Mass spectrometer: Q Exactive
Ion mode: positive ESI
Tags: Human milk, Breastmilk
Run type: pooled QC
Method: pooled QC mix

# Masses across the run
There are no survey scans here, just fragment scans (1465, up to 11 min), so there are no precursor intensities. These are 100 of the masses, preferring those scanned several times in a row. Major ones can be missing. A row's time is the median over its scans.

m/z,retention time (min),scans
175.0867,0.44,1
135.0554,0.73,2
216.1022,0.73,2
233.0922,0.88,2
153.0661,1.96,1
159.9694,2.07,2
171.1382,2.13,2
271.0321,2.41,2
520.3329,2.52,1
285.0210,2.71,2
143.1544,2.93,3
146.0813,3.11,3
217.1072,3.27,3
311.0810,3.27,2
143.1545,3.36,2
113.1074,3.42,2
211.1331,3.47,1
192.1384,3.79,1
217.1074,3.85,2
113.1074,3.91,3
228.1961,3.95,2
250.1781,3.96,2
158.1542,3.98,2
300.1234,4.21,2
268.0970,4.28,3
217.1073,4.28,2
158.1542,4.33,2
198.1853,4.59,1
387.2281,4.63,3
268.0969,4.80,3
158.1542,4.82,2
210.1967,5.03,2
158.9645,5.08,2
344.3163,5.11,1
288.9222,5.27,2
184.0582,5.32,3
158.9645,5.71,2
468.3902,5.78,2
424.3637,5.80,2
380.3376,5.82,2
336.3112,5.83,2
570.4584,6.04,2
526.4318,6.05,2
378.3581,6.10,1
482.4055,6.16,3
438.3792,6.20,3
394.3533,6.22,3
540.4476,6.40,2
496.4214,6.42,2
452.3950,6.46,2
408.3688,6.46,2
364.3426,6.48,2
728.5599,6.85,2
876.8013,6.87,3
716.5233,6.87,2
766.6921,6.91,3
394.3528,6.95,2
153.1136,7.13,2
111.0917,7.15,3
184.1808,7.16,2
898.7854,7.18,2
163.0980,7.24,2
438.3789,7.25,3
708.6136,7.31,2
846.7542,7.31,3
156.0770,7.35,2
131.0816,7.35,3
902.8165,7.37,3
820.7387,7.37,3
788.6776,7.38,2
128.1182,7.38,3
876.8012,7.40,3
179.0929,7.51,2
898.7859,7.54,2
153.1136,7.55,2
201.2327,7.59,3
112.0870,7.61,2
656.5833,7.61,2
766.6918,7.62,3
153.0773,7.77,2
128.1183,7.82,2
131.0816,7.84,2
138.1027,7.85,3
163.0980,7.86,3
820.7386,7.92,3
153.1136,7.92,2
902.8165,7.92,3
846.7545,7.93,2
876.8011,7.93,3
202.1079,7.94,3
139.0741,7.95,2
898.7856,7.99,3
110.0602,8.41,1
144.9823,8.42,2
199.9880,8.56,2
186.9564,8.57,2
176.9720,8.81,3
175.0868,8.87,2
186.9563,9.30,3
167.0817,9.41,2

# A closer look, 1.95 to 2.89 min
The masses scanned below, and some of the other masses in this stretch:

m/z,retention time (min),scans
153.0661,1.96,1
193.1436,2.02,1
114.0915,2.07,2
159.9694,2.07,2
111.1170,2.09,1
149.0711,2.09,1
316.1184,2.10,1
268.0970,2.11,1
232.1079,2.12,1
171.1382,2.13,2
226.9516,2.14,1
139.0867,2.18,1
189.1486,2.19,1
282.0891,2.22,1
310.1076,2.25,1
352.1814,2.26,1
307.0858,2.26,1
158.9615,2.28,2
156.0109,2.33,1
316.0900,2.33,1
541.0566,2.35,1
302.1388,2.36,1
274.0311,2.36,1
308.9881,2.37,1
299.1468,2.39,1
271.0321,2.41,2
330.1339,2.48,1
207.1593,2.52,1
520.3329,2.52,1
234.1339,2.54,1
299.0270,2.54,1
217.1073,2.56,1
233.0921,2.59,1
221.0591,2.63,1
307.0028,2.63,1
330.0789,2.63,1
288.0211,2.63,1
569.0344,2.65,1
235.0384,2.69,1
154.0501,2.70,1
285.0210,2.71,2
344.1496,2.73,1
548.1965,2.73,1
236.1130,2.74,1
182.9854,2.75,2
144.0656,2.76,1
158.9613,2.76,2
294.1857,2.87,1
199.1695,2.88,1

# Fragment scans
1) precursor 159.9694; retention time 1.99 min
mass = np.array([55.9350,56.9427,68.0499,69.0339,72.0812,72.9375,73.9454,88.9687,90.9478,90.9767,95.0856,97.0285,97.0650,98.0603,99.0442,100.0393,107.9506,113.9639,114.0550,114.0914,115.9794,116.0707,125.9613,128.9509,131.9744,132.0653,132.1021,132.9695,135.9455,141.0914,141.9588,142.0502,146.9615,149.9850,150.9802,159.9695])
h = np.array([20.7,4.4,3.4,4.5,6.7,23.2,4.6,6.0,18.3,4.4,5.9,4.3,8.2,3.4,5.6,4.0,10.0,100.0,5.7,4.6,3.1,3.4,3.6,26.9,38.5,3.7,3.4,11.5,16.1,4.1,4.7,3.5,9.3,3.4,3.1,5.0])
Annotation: Likely inorganic or metal-containing ion.

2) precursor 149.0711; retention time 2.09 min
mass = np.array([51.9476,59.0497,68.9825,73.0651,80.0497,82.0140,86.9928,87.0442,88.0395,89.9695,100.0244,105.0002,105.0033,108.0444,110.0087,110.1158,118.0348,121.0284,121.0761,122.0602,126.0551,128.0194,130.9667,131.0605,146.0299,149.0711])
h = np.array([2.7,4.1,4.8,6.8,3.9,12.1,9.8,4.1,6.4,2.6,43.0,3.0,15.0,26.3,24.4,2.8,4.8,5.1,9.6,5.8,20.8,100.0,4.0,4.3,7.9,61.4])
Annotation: Ion formula probably C8H9N2O+. A better scan would help confirm this. Some main peaks are unassigned, so the spectrum may be mixed.

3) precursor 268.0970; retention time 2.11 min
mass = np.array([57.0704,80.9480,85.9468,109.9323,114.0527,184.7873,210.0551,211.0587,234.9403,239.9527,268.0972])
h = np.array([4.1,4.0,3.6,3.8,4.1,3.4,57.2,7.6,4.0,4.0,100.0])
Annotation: Ion formula probably C16H14NO3+. A better scan would help confirm this.
Peak formulas, by exact mass:
  m/z 210.0551 C13H8NO2+ (loss of C3H6O)
  m/z 268.0972 precursor

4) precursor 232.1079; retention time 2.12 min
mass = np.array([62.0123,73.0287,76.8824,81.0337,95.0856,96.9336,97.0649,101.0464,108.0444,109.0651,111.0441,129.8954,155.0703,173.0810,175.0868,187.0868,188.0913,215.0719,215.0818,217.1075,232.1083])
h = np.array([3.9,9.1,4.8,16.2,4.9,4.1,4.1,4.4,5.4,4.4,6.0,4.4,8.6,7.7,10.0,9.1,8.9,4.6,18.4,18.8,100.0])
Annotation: Composition C12H14N3O2+; not identified further. A better scan would help confirm this.
Peak formulas, by exact mass:
  m/z 73.0287 C3H5O2+
  m/z 81.0337 C5H5O+
  m/z 95.0856 C7H11+
  m/z 97.0649 C6H9O+
  m/z 108.0444 C6H6NO+
  m/z 109.0651 C7H9O+
  m/z 111.0441 C6H7O2+
  m/z 175.0868 C10H11N2O+ (loss of C2H3NO)
  m/z 187.0868 C11H11N2O+ (loss of CH3NO)
  m/z 215.0818 C12H11N2O2+ (loss of NH3)
  m/z 232.1083 precursor

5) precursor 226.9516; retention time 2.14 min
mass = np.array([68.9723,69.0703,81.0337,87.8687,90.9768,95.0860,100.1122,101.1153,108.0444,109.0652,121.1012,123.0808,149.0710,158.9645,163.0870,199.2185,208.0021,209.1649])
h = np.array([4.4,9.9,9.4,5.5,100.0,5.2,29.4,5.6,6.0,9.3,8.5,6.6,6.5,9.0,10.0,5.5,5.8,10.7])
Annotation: Likely salt cluster ion.

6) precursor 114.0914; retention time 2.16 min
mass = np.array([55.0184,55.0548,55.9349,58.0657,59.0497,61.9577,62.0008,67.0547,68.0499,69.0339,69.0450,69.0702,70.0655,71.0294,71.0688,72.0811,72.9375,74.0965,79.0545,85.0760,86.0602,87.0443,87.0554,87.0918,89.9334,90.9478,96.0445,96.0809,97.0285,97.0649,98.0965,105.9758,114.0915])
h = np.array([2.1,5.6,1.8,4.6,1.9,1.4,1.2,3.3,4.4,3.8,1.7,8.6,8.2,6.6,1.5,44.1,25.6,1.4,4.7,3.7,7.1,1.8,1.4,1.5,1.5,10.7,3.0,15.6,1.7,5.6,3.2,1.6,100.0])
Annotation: Ion C6H12NO+, likely [M+H]+ of C6H11NO; structure open.
Peak formulas, by exact mass:
  m/z 55.0184 C3H3O+ (loss of C3H9N)
  m/z 55.0548 C4H7+ (loss of C2H5NO)
  m/z 58.0657 C3H8N+ (loss of C3H4O)
  m/z 59.0497 C3H7O+ (loss of C3H5N)
  m/z 67.0547 C5H7+ (loss of CH5NO)
  m/z 68.0499 C4H6N+ (loss of C2H6O)
  m/z 69.0339 C4H5O+ (loss of C2H7N)
  m/z 69.0702 C5H9+ (loss of CH3NO)
  m/z 70.0655 C4H8N+ (loss of C2H4O)
  m/z 72.0811 C4H10N+ (loss of C2H2O)
  m/z 79.0545 C6H7+ (loss of H2O + NH3)
  m/z 86.0602 C4H8NO+ (loss of C2H4)
  m/z 96.0809 C6H10N+ (loss of H2O)
  m/z 97.0649 C6H9O+ (loss of NH3)
  m/z 114.0915 precursor
Chance of each structure for C6H11NO [M+H]+:
  0.13 Caprolactam, OC1=NCCCCC1
  0.05 3-iminohexan-2-one, CCCC(=N)C(C)=O
  0.82 none of these

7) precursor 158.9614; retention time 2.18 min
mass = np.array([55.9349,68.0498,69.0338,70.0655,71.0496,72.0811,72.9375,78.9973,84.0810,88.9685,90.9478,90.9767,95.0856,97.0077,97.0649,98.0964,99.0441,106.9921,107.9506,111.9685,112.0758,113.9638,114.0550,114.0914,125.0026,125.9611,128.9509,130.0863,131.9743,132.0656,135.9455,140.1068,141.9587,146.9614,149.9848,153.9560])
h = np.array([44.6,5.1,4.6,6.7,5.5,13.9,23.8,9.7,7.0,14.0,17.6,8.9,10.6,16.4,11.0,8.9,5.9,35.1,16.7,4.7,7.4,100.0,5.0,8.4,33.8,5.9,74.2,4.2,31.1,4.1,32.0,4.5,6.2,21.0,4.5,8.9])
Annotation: Likely salt cluster ion.

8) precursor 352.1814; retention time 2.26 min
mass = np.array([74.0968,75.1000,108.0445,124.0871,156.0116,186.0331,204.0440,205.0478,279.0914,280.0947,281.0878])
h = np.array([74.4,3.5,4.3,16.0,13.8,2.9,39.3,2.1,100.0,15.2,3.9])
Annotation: Fragments with one fitting formula: 124.0871 C6H10N3+, 74.0968 C4H12N+.

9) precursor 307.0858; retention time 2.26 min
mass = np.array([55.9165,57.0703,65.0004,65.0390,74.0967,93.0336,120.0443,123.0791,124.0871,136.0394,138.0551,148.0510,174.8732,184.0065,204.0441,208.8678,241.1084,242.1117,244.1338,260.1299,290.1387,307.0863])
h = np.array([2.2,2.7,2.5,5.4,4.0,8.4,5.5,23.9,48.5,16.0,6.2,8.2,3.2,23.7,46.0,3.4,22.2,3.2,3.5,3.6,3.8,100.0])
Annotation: Likely Cc1cc(C)nc(NS(=O)(=O)c2ccc(NC=O)cc2)n1 (C13H14N4O3S, [M+H]+). Likely class: Benzene and substituted derivatives.
Peak formulas, by exact mass:
  m/z 57.0703 C4H9+
  m/z 65.0390 C5H5+
  m/z 93.0336 C6H5O+
  m/z 120.0443 C7H6NO+
  m/z 123.0791 C6H9N3+•
  m/z 124.0871 C6H10N3+
  m/z 136.0394 C7H6NO2+
  m/z 138.0551 C7H8NO2+
  m/z 148.0510 C7H6N3O+
  m/z 184.0065 C7H6NO3S+
  m/z 204.0441 C6H10N3O3S+
  m/z 241.1084 C13H13N4O+ (loss of H2O2S)
  m/z 307.0863 precursor
Chance of each structure for C13H14N4O3S [M+H]+:
  0.72 Cc1cc(C)nc(NS(=O)(=O)c2ccc(NC=O)cc2)n1
  0.28 none of these

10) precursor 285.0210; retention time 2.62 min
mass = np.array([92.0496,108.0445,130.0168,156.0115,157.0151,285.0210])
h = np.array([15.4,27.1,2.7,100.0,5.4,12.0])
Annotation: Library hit: Sulfachloropyridazine; C10H9ClN4O2S; [M+H]+; n1nc(NS(=O)(=O)c2ccc(N)cc2)ccc1Cl. The isomer Sulfaclozine (Nc1ccc(S(=O)(=O)Nc2cncc(Cl)n2)cc1) fits about as well.
Peak formulas, by exact mass:
  m/z 92.0496 C6H6N+
  m/z 108.0445 C6H6NO+
  m/z 130.0168 C4H5ClN3+
  m/z 156.0115 C6H6NO2S+
  m/z 285.0210 precursor

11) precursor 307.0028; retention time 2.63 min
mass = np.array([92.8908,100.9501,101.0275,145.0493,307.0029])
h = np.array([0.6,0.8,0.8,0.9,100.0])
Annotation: Elutes with scan 10, and together they fit one molecule, C10H9ClN4O2S, as [M+H]+ there and [M+Na]+ here. The ion is then C10H9ClN4NaO2S+.

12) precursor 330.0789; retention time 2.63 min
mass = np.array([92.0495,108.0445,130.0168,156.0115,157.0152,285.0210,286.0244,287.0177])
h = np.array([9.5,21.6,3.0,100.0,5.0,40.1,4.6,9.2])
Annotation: Precursor loses C2H7N to 285.0210. Fragments with one fitting formula: 108.0445 C6H6NO+, 92.0495 C6H6N+.

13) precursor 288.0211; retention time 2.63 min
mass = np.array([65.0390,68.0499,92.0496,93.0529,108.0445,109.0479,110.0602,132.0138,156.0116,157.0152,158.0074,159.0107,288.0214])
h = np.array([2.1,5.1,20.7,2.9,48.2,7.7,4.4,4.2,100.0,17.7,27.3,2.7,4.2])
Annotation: Tentatively Cc1onc(NS(=O)(=O)c2ccc(N)cc2)c1Cl (C10H10ClN3O3S, [M+H]+).
Peak formulas, by exact mass:
  m/z 68.0499 C4H6N+
  m/z 92.0496 C6H6N+
  m/z 108.0445 C6H6NO+
  m/z 110.0602 C6H8NO+
  m/z 156.0116 C6H6NO2S+
  m/z 288.0214 precursor
Chance of each structure for C10H10ClN3O3S [M+H]+:
  0.67 Cc1onc(NS(=O)(=O)c2ccc(N)cc2)c1Cl
  0.33 none of these

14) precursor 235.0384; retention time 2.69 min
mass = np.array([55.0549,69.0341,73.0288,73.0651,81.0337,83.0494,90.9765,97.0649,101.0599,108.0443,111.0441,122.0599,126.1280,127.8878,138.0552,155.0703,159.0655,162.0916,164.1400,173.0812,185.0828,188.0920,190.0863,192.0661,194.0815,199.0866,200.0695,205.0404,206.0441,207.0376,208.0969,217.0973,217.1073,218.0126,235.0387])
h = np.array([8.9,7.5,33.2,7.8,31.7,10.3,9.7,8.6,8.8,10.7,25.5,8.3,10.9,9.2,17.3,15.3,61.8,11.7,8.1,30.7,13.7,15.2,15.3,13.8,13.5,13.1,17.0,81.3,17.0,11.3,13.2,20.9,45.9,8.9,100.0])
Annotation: Ion formula probably C10H8ClN4O+. The call may need more than this one scan.

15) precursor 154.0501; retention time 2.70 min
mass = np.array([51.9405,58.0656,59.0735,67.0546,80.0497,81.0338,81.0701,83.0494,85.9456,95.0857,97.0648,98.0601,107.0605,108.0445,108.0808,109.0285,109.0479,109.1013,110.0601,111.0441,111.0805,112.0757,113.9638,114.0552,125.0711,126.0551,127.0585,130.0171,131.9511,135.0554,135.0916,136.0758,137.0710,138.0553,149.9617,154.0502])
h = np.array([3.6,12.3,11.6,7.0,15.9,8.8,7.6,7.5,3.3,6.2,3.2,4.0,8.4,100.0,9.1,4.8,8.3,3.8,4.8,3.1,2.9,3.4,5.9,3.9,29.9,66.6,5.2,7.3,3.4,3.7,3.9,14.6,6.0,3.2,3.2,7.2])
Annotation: Ion C7H8NO3+, likely [M+H]+ of C7H7NO3; structure open.
Peak formulas, by exact mass:
  m/z 67.0546 C5H7+ (loss of C2HNO3)
  m/z 80.0497 C5H6N+ (loss of C2H2O3)
  m/z 81.0338 C5H5O+ (loss of C2H3NO2)
  m/z 83.0494 C5H7O+ (loss of C2HNO2)
  m/z 98.0601 C5H8NO+ (loss of C2O2)
  m/z 108.0445 C6H6NO+ (loss of CH2O2)
  m/z 109.0285 C6H5O2+ (loss of CH3NO)
  m/z 110.0601 C6H8NO+ (loss of CO2)
  m/z 126.0551 C6H8NO2+ (loss of CO)
  m/z 154.0502 precursor

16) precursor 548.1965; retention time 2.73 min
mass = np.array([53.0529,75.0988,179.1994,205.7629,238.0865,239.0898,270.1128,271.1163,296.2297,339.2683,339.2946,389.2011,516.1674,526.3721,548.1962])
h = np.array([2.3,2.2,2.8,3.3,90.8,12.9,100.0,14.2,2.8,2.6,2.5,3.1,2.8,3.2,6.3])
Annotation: No annotation.

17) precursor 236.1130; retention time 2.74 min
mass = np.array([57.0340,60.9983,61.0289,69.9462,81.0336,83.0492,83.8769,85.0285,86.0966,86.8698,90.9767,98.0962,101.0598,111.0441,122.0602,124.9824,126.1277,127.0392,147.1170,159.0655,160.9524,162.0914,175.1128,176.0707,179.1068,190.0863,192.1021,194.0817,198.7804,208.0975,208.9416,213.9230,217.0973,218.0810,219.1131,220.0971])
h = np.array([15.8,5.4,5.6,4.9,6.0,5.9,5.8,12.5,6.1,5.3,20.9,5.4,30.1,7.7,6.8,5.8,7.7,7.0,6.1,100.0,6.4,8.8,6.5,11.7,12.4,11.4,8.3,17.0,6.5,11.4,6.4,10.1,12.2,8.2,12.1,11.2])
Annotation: Ion formula probably C9H18NO6+.
Peak formulas, by exact mass:
  m/z 57.0340 C3H5O+
  m/z 61.0289 C2H5O2+
  m/z 81.0336 C5H5O+
  m/z 83.0492 C5H7O+
  m/z 85.0285 C4H5O2+
  m/z 86.0966 C5H12N+
  m/z 98.0962 C6H12N+
  m/z 101.0598 C5H9O2+
  m/z 111.0441 C6H7O2+
  m/z 122.0602 C7H8NO+
  m/z 127.0392 C6H7O3+
  m/z 159.0655 C7H11O4+ (loss of C2H7NO2)
Chance of each structure for C9H14O6 [M+NH4]+:
  0.25 triacetin, CC(=O)OCC(COC(C)=O)OC(C)=O
  0.75 none of these

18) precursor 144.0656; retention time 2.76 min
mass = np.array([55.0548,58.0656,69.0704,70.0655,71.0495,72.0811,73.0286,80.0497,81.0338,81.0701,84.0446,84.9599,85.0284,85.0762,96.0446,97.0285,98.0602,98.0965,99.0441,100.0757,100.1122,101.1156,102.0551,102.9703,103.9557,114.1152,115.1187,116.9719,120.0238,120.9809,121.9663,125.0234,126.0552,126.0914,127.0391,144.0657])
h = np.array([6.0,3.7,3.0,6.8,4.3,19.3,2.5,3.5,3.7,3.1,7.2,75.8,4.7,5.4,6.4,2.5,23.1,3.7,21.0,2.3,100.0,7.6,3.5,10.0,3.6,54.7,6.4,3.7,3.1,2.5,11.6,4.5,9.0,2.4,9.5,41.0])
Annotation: Composition C6H10NO3+; not identified further. A better scan would help confirm this. Some main peaks are unassigned, so the spectrum may be mixed.

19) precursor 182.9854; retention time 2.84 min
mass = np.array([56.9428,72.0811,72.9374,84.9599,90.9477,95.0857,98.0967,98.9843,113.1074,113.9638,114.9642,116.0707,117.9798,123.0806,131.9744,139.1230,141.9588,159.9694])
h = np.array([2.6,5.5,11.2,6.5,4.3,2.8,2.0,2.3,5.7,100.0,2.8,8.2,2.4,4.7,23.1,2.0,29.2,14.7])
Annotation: Likely inorganic or metal-containing ion.

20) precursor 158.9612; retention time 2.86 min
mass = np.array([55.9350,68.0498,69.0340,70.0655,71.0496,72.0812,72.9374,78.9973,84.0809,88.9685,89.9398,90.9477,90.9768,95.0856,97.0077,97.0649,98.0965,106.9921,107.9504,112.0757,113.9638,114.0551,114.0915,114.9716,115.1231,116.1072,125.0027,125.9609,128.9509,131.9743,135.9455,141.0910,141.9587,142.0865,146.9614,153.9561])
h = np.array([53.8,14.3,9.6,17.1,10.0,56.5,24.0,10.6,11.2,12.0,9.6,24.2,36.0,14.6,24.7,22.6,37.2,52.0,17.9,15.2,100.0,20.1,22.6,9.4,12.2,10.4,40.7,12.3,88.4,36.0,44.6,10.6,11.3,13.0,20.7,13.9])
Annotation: Likely inorganic or metal-containing ion.

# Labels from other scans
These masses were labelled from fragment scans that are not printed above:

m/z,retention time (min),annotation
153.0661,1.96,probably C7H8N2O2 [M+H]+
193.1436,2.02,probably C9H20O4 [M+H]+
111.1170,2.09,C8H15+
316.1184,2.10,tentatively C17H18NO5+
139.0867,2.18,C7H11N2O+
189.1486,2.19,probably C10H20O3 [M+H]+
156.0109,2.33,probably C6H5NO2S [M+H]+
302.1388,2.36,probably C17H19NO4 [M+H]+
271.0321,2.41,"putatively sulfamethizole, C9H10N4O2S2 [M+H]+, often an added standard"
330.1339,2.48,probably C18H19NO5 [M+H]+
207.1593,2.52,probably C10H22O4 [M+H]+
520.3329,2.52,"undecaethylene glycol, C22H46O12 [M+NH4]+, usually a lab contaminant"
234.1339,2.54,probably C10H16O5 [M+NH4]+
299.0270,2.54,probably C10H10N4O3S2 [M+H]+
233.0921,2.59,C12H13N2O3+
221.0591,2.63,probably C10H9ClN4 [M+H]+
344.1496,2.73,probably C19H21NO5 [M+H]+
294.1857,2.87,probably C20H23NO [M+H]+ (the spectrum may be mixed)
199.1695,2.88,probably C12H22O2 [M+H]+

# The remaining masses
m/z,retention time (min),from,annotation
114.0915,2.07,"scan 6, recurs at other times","probably C6H11NO [M+H]+ (perhaps background, or a peak's tail)"
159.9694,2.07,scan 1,probably an inorganic or metal-containing ion
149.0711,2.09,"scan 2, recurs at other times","tentatively C8H9N2O+ (the spectrum may be mixed) (perhaps background, or a peak's tail)"
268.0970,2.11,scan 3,tentatively C16H14NO3+
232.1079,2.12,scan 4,probably C12H14N3O2+
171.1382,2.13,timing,probably [M+H-H2O]+ of the molecule that gives 189.1486 (C10H20O3)
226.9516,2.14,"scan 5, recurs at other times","probably a salt cluster ion (perhaps background, or a peak's tail)"
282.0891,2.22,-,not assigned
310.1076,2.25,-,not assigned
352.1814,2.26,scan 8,not assigned
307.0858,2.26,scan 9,"likely Cc1cc(C)nc(NS(=O)(=O)c2ccc(NC=O)cc2)n1, C13H14N4O3S [M+H]+"
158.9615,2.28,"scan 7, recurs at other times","probably a salt cluster ion (perhaps background, or a peak's tail)"
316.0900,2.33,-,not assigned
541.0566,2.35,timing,"probably [2M+H]+ of the molecule that gives 271.0321 (putatively sulfamethizole), often an added standard"
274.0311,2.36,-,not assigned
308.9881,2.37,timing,"probably [M+K]+ of the molecule that gives 271.0321 (putatively sulfamethizole), often an added standard"
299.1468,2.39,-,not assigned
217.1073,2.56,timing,probably [M+H]+ of the molecule that gives 234.1339 (C10H16O5)
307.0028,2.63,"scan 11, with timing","probably [M+Na]+ of the molecule that gives 285.0210 (putatively Sulfachloropyridazine or an isomer), often an added standard"
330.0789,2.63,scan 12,not assigned
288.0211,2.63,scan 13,"tentatively Cc1onc(NS(=O)(=O)c2ccc(N)cc2)c1Cl, C10H10ClN3O3S [M+H]+, often an added standard"
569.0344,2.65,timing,"probably [2M+H]+ of the molecule that gives 285.0210 (putatively Sulfachloropyridazine or an isomer), often an added standard"
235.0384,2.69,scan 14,tentatively C10H8ClN4O+
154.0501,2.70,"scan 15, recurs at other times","probably C7H7NO3 [M+H]+ (perhaps background, or a peak's tail)"
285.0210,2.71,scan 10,"putatively Sulfachloropyridazine or an isomer, C10H9ClN4O2S [M+H]+, often an added standard"
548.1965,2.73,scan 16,not assigned
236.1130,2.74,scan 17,tentatively C9H18NO6+
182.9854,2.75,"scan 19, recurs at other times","probably an inorganic or metal-containing ion (perhaps background, or a peak's tail)"
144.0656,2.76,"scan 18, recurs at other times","probably C6H10NO3+ (the spectrum may be mixed) (perhaps background, or a peak's tail)"
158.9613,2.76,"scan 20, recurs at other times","probably an inorganic or metal-containing ion (perhaps background, or a peak's tail)"

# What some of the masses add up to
- At 2.19 min, 2 masses probably come from one molecule, C10H20O3: 189.1486 [M+H]+ and 171.1382 [M+H-H2O]+.
- At 2.41 min, 3 masses probably come from one molecule, putatively sulfamethizole (C9H10N4O2S2), often an added standard: 271.0321 [M+H]+, 308.9881 [M+K]+ and 541.0566 [2M+H]+.
- At 2.54 min, 2 masses probably come from one molecule, C10H16O5: 234.1339 [M+NH4]+ and 217.1073 [M+H]+.
- At 2.71 min, 3 masses probably come from one molecule, putatively Sulfachloropyridazine or an isomer (C10H9ClN4O2S), often an added standard: 285.0210 [M+H]+, 307.0028 [M+Na]+ and 569.0344 [2M+H]+.